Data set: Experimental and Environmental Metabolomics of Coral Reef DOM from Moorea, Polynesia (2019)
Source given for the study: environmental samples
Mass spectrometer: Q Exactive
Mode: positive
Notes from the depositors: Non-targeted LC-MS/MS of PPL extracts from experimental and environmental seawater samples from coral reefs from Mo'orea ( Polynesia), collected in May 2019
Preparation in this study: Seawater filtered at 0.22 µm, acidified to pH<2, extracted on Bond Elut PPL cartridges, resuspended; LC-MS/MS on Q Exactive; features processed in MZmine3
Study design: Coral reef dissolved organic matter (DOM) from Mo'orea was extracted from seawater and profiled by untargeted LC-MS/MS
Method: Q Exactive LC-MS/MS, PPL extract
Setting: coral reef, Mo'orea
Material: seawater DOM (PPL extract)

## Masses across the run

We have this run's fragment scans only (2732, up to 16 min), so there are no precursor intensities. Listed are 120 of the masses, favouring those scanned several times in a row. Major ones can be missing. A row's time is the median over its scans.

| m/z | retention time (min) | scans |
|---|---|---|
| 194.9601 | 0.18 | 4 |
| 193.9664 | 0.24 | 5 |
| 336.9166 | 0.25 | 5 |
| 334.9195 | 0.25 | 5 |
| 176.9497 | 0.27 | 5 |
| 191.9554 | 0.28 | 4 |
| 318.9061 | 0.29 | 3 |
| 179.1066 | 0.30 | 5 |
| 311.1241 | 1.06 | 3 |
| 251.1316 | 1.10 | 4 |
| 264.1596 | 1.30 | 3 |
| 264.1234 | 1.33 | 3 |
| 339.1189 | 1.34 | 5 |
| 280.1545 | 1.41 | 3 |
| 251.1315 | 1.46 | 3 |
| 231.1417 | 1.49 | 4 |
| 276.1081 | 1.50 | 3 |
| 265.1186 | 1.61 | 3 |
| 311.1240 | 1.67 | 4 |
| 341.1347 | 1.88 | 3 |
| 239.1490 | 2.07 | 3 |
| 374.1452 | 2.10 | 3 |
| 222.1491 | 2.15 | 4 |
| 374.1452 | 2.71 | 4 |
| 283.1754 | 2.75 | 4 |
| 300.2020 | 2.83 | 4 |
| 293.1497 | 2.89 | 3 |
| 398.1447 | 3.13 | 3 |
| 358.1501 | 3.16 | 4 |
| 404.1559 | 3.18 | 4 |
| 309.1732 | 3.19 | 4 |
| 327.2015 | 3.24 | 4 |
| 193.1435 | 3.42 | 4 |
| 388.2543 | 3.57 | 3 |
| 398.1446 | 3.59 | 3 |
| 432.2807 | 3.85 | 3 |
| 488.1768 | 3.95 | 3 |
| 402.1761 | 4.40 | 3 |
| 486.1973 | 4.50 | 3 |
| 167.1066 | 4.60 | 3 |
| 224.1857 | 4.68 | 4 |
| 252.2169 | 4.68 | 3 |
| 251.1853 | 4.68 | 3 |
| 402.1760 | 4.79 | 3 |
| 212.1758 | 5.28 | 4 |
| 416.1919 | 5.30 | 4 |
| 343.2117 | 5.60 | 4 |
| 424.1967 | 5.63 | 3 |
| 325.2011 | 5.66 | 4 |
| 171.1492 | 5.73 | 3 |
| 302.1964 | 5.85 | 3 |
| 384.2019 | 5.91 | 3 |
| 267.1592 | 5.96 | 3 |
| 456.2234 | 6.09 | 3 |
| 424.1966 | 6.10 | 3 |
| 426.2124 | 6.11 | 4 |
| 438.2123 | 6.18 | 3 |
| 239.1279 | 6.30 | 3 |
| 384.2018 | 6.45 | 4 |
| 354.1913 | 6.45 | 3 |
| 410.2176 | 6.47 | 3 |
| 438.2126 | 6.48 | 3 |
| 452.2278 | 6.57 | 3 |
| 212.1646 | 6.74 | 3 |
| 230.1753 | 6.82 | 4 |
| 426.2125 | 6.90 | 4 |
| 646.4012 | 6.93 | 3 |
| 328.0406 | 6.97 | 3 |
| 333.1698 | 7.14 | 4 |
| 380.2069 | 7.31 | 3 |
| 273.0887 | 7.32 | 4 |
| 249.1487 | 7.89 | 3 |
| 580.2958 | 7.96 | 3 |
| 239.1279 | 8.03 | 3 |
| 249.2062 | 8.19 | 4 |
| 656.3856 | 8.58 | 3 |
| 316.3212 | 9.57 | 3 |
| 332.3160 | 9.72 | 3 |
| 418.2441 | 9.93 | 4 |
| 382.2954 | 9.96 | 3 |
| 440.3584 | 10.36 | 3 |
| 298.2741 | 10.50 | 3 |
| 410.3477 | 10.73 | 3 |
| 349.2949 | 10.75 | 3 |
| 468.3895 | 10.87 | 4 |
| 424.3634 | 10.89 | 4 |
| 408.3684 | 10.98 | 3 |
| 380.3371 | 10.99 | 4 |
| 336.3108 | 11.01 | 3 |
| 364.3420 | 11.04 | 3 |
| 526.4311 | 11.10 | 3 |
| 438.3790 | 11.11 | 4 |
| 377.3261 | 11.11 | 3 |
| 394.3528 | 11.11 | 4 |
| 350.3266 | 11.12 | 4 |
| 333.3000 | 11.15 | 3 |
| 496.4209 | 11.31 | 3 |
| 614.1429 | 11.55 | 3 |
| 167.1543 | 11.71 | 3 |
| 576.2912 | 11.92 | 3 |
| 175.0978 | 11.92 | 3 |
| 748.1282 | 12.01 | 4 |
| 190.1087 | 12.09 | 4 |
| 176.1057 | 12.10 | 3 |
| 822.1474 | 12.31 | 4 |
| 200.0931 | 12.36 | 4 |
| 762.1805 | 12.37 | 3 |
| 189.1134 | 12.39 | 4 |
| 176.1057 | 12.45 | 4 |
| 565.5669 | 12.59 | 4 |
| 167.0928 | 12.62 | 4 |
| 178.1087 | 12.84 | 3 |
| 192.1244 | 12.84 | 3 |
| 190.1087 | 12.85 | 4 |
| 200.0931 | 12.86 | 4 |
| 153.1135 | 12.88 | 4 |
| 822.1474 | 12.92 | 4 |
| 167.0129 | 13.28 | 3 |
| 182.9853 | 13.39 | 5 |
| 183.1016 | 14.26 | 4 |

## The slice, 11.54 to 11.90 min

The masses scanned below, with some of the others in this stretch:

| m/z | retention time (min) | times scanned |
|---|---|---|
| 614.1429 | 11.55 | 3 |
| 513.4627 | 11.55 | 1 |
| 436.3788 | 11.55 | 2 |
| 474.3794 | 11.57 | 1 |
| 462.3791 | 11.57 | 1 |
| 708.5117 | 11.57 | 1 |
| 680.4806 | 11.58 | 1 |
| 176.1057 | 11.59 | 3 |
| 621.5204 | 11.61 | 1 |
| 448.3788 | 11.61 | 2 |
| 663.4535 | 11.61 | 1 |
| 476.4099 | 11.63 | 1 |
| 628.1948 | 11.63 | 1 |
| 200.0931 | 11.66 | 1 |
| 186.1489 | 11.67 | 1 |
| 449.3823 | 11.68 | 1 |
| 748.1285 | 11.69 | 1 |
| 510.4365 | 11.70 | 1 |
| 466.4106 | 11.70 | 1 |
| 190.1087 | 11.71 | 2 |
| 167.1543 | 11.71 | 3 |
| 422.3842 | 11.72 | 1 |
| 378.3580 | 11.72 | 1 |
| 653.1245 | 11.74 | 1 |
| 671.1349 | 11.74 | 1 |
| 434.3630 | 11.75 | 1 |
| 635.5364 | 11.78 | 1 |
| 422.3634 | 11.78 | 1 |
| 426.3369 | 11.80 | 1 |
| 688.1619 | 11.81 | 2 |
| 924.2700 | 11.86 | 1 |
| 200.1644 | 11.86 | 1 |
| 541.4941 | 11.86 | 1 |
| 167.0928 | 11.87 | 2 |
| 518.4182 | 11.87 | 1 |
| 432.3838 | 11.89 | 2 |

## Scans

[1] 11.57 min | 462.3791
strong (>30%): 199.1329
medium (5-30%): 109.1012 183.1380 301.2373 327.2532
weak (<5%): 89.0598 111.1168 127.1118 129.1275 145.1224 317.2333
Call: Tentative composition C25H52NO6+. Confidence 0.59.
Fragment ions:
  301.2373: C17H33O4+
  199.1329: C11H19O3+
  183.1380: C11H19O2+
  145.1224: C8H17O2+
  109.1012: C8H13+

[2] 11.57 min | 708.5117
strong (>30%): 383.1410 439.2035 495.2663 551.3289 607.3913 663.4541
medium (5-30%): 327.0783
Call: Reads as siloxane background ion. A better scan would help confirm this. Confidence 0.93.

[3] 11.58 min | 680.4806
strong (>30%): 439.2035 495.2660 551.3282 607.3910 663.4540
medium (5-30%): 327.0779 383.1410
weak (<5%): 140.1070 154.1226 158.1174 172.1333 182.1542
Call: [M+NH4]+ of C42H63O4P, probably Tris(2,4-di-tert-butylphenyl)phosphate, CC(C)(C)c1ccc(OP(=O)(Oc2ccc(C(C)(C)C)cc2C(C)(C)C)Oc2ccc(C(C)(C)C)cc2C(C)(C)C)c(C(C)(C)C)c1. Confidence 0.83. Likely class: Organic phosphoric acids and derivatives.
Candidates for C42H63O4P [M+NH4]+, with the chance of each:
  Tris(2,4-di-tert-butylphenyl)phosphate, CC(C)(C)c1ccc(OP(=O)(Oc2ccc(C(C)(C)C)cc2C(C)(C)C)Oc2ccc(C(C)(C)C)cc2C(C)(C)C)c(C(C)(C)C)c1, p=0.83
  none of these, p=0.17
Fragment ions:
  663.4540: C42H64O4P+ loss of NH3
  607.3910: C38H56O4P+ loss of C4H11N
  551.3282: C34H48O4P+
  495.2660: C30H40O4P+
  439.2035: C26H32O4P+
  383.1410: C22H24O4P+
  327.0779: C18H16O4P+

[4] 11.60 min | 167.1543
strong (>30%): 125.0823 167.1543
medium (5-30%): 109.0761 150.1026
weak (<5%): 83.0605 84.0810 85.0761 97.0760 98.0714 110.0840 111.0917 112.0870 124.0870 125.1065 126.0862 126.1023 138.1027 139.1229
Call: Tentative composition C10H19N2+. The call may need more than this one scan.

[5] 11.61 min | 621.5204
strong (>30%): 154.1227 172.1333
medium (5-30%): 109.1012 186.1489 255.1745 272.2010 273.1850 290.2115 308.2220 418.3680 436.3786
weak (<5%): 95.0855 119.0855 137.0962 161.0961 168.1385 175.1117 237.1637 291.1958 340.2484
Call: Tentative composition C37H69N2O5+. A better scan would help confirm this. Confidence 0.86.
Fragment ions:
  436.3786: C27H50NO3+
  418.3680: C27H48NO2+
  340.2484: C19H34NO4+
  308.2220: C18H30NO3+
  290.2115: C18H28NO2+
  273.1850: C18H25O2+
  272.2010: C18H26NO+
  255.1745: C18H23O+
  186.1489: C10H20NO2+
  172.1333: C9H18NO2+
  154.1227: C9H16NO+
  109.1012: C8H13+

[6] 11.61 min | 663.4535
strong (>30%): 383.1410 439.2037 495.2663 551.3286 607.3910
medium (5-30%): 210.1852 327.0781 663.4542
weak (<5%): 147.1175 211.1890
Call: Comes out with scan 3, and together they fit one molecule, C42H63O4P, as [M+NH4]+ there and [M+H]+ here. C42H63O4P, seen as [M+H]+. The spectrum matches Tris(2,4-di-tert-butylphenyl)phosphate, CC(C)(C)c1ccc(OP(=O)(Oc2ccc(C(C)(C)C)cc2C(C)(C)C)Oc2ccc(C(C)(C)C)cc2C(C)(C)C)c(C(C)(C)C)c1 (MSI level 2).
Fragment ions:
  663.4542: C42H64O4P+ (precursor)
  607.3910: C38H56O4P+ loss of C4H8
  551.3286: C34H48O4P+
  495.2663: C30H40O4P+
  439.2037: C26H32O4P+
  383.1410: C22H24O4P+

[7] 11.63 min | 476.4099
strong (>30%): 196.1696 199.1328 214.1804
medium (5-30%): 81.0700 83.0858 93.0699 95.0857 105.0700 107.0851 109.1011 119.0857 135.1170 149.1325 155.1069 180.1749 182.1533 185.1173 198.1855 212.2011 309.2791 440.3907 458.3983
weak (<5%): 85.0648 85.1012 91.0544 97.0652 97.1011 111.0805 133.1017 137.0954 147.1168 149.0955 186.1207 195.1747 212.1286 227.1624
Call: Likely the lipid Cer 30:4;O2 (C30H53NO3, [M+H]+). Confidence 0.76.
Fragment ions:
  458.3983: C30H52NO2+ loss of H2O
  309.2791: C20H37O2+
  214.1804: C12H24NO2+
  212.2011: C13H26NO+
  212.1286: C11H18NO3+
  199.1328: C11H19O3+
  198.1855: C12H24NO+
  196.1696: C12H22NO+
  195.1747: C13H23O+
  185.1173: C10H17O3+
  182.1533: C11H20NO+
  180.1749: C12H22N+
  155.1069: C9H15O2+
  149.1325: C11H17+
  149.0955: C10H13O+
  147.1168: C11H15+
  137.0954: C9H13O+
  135.1170: C10H15+
  133.1017: C10H13+
  119.0857: C9H11+
  111.0805: C7H11O+
  109.1011: C8H13+
  107.0851: C8H11+
  105.0700: C8H9+
  97.0652: C6H9O+
  95.0857: C7H11+
  93.0699: C7H9+
  85.1012: C6H13+
  83.0858: C6H11+
  81.0700: C6H9+

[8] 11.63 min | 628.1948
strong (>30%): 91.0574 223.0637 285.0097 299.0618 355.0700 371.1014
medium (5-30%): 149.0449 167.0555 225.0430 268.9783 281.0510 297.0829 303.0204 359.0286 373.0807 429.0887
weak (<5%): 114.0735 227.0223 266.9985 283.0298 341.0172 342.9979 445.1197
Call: Reads as siloxane background ion. Confidence 0.95.

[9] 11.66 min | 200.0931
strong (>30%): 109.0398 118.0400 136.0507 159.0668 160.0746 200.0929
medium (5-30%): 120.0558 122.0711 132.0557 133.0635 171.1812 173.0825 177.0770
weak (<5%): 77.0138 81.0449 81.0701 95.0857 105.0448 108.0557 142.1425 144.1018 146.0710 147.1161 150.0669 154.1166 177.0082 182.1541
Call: Composition C10H10N5+; not identified further. Confidence 0.93.
Fragment ions:
  200.0929: C10H10N5+ (precursor)
  173.0825: C9H9N4+ loss of HCN
  160.0746: C8H8N4+•
  159.0668: C8H7N4+ loss of C2H3N
  133.0635: C7H7N3+•
  132.0557: C7H6N3+ loss of C3H4N2
  122.0711: C6H8N3+ loss of C4H2N2
  120.0558: C6H6N3+ loss of C4H4N2
  118.0400: C6H4N3+ loss of C4H6N2
  105.0448: C6H5N2+ loss of C4H5N3
  81.0449: C4H5N2+

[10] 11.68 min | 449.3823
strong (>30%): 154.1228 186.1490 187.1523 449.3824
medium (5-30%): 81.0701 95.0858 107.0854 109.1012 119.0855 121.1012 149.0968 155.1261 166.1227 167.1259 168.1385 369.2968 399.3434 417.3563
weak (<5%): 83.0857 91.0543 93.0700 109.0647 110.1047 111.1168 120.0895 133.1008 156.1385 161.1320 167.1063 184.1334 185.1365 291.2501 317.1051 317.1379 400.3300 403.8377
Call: Tentative composition C28H50NO3+. What was isolated is the M+1 isotope of that ion. Confidence 0.79.

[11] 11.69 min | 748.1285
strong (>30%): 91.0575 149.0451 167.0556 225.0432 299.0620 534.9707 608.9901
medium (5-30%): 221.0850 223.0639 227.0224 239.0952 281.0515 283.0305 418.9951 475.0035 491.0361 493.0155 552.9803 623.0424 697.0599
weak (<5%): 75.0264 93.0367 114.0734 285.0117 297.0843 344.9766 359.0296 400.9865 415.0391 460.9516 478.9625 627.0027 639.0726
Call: Reads as siloxane background ion. Confidence 0.95.

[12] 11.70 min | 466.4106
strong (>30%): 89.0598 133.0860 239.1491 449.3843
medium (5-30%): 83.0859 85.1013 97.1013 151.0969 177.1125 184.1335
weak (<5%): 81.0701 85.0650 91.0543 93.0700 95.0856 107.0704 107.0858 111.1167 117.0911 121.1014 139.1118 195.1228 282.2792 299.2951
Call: [M+NH4]+ of C25H52O6; a weak lead is CCCCCCCCCCCCCCCOCCOCCOCCOCCOCCO or something close to it. Confidence 0.52. Likely class: Organooxygen compounds.
Fragment ions:
  449.3843: C25H53O6+ loss of NH3
  239.1491: C10H23O6+
  184.1335: C10H18NO2+
  151.0969: C6H15O4+
  111.1167: C8H15+
  97.1013: C7H13+
  85.1013: C6H13+
  83.0859: C6H11+

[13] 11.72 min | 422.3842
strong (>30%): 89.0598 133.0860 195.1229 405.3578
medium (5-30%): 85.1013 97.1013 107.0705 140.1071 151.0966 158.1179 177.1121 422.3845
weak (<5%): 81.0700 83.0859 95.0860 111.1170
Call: [M+NH4]+ of C23H48O5; a weak lead is 2-[2-[2-(2-pentadecoxyethoxy)ethoxy]ethoxy]ethanol, CCCCCCCCCCCCCCCOCCOCCOCCOCCO or something close to it. Confidence 0.56.
Fragment ions:
  422.3845: C23H52NO5+ (precursor)
  405.3578: C23H49O5+ loss of NH3
  195.1229: C8H19O5+
  158.1179: C8H16NO2+
  151.0966: C6H15O4+
  107.0705: C4H11O3+
  97.1013: C7H13+
  95.0860: C7H11+
  85.1013: C6H13+

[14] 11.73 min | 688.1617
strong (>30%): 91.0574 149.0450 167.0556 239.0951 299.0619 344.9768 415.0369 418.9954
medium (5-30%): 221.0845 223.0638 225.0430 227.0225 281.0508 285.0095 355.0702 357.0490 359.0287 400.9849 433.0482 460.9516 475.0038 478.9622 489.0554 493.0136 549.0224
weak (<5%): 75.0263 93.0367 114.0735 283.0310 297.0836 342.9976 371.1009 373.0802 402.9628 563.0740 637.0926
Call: Reads as siloxane background ion. Confidence 0.95.

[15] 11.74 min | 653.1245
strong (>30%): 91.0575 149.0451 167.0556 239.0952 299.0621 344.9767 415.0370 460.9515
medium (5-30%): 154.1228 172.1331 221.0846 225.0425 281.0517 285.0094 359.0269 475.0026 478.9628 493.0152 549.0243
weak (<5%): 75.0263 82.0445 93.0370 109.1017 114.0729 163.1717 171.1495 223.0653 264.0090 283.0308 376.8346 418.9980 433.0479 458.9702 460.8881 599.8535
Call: Reads as siloxane background ion. Confidence 0.95.

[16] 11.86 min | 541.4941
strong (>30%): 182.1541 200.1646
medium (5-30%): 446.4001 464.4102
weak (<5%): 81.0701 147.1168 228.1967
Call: Tentative composition C32H65N2O4+. Confidence 0.88.
Fragment ions:
  464.4102: C29H54NO3+
  446.4001: C29H52NO2+
  200.1646: C11H22NO2+
  182.1541: C11H20NO+

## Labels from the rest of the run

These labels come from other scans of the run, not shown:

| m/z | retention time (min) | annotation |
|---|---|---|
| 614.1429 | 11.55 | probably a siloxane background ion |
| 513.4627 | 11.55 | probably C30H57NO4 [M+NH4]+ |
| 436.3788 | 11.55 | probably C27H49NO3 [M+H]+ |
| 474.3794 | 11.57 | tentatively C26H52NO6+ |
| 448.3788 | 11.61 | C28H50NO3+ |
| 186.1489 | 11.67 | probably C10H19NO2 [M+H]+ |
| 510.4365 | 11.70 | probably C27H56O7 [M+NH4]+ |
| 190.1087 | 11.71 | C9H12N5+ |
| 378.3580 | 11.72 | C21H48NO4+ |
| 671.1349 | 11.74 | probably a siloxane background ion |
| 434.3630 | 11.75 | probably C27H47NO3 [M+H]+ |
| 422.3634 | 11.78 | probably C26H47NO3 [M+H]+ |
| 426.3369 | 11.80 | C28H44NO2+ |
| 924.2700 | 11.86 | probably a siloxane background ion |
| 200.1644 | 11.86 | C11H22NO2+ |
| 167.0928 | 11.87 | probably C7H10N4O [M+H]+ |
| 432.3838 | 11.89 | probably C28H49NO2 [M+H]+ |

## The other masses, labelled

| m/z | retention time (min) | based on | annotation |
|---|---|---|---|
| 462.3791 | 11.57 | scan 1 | tentatively C25H52NO6+ |
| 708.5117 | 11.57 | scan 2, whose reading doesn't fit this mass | unknown |
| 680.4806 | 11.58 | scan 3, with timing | probably [M+NH4]+ of the molecule that gives 663.4535 (putatively Tris(2,4-di-tert-butylphenyl)phosphate), usually a lab contaminant |
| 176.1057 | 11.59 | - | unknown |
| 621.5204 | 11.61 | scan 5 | tentatively C37H69N2O5+ |
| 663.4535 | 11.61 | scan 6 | putatively Tris(2,4-di-tert-butylphenyl)phosphate, C42H63O4P [M+H]+, usually a lab contaminant |
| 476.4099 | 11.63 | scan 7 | likely Cer 30:4;O2, C30H53NO3 [M+H]+ |
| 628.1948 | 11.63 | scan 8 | probably a siloxane background ion |
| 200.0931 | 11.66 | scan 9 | C10H10N5+ |
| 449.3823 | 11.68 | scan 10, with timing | probably [M+H]+ of the molecule that gives 466.4106 (tentatively CCCCCCCCCCCCCCCOCCOCCOCCOCCOCCO or an isomer), usually a lab contaminant |
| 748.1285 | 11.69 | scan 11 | probably a siloxane background ion |
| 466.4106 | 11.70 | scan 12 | tentatively CCCCCCCCCCCCCCCOCCOCCOCCOCCOCCO or an isomer, C25H52O6 [M+NH4]+, usually a lab contaminant |
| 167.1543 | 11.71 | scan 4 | tentatively C10H19N2+ |
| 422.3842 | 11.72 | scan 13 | tentatively 2-[2-[2-(2-pentadecoxyethoxy)ethoxy]ethoxy]ethanol or an isomer, C23H48O5 [M+NH4]+, usually a lab contaminant |
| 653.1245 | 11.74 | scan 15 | probably a siloxane background ion |
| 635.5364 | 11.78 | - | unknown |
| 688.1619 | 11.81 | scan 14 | probably a siloxane background ion |
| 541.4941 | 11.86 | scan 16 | tentatively C32H65N2O4+ |
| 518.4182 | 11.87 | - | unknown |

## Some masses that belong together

- At 11.61 min, 2 masses probably come from one molecule, putatively Tris(2,4-di-tert-butylphenyl)phosphate (C42H63O4P), usually a lab contaminant: 663.4535 [M+H]+ and 680.4806 [M+NH4]+.
- At 11.70 min, 2 masses probably come from one molecule, tentatively CCCCCCCCCCCCCCCOCCOCCOCCOCCOCCO or an isomer (C25H52O6), usually a lab contaminant: 466.4106 [M+NH4]+ and 449.3823 [M+H]+.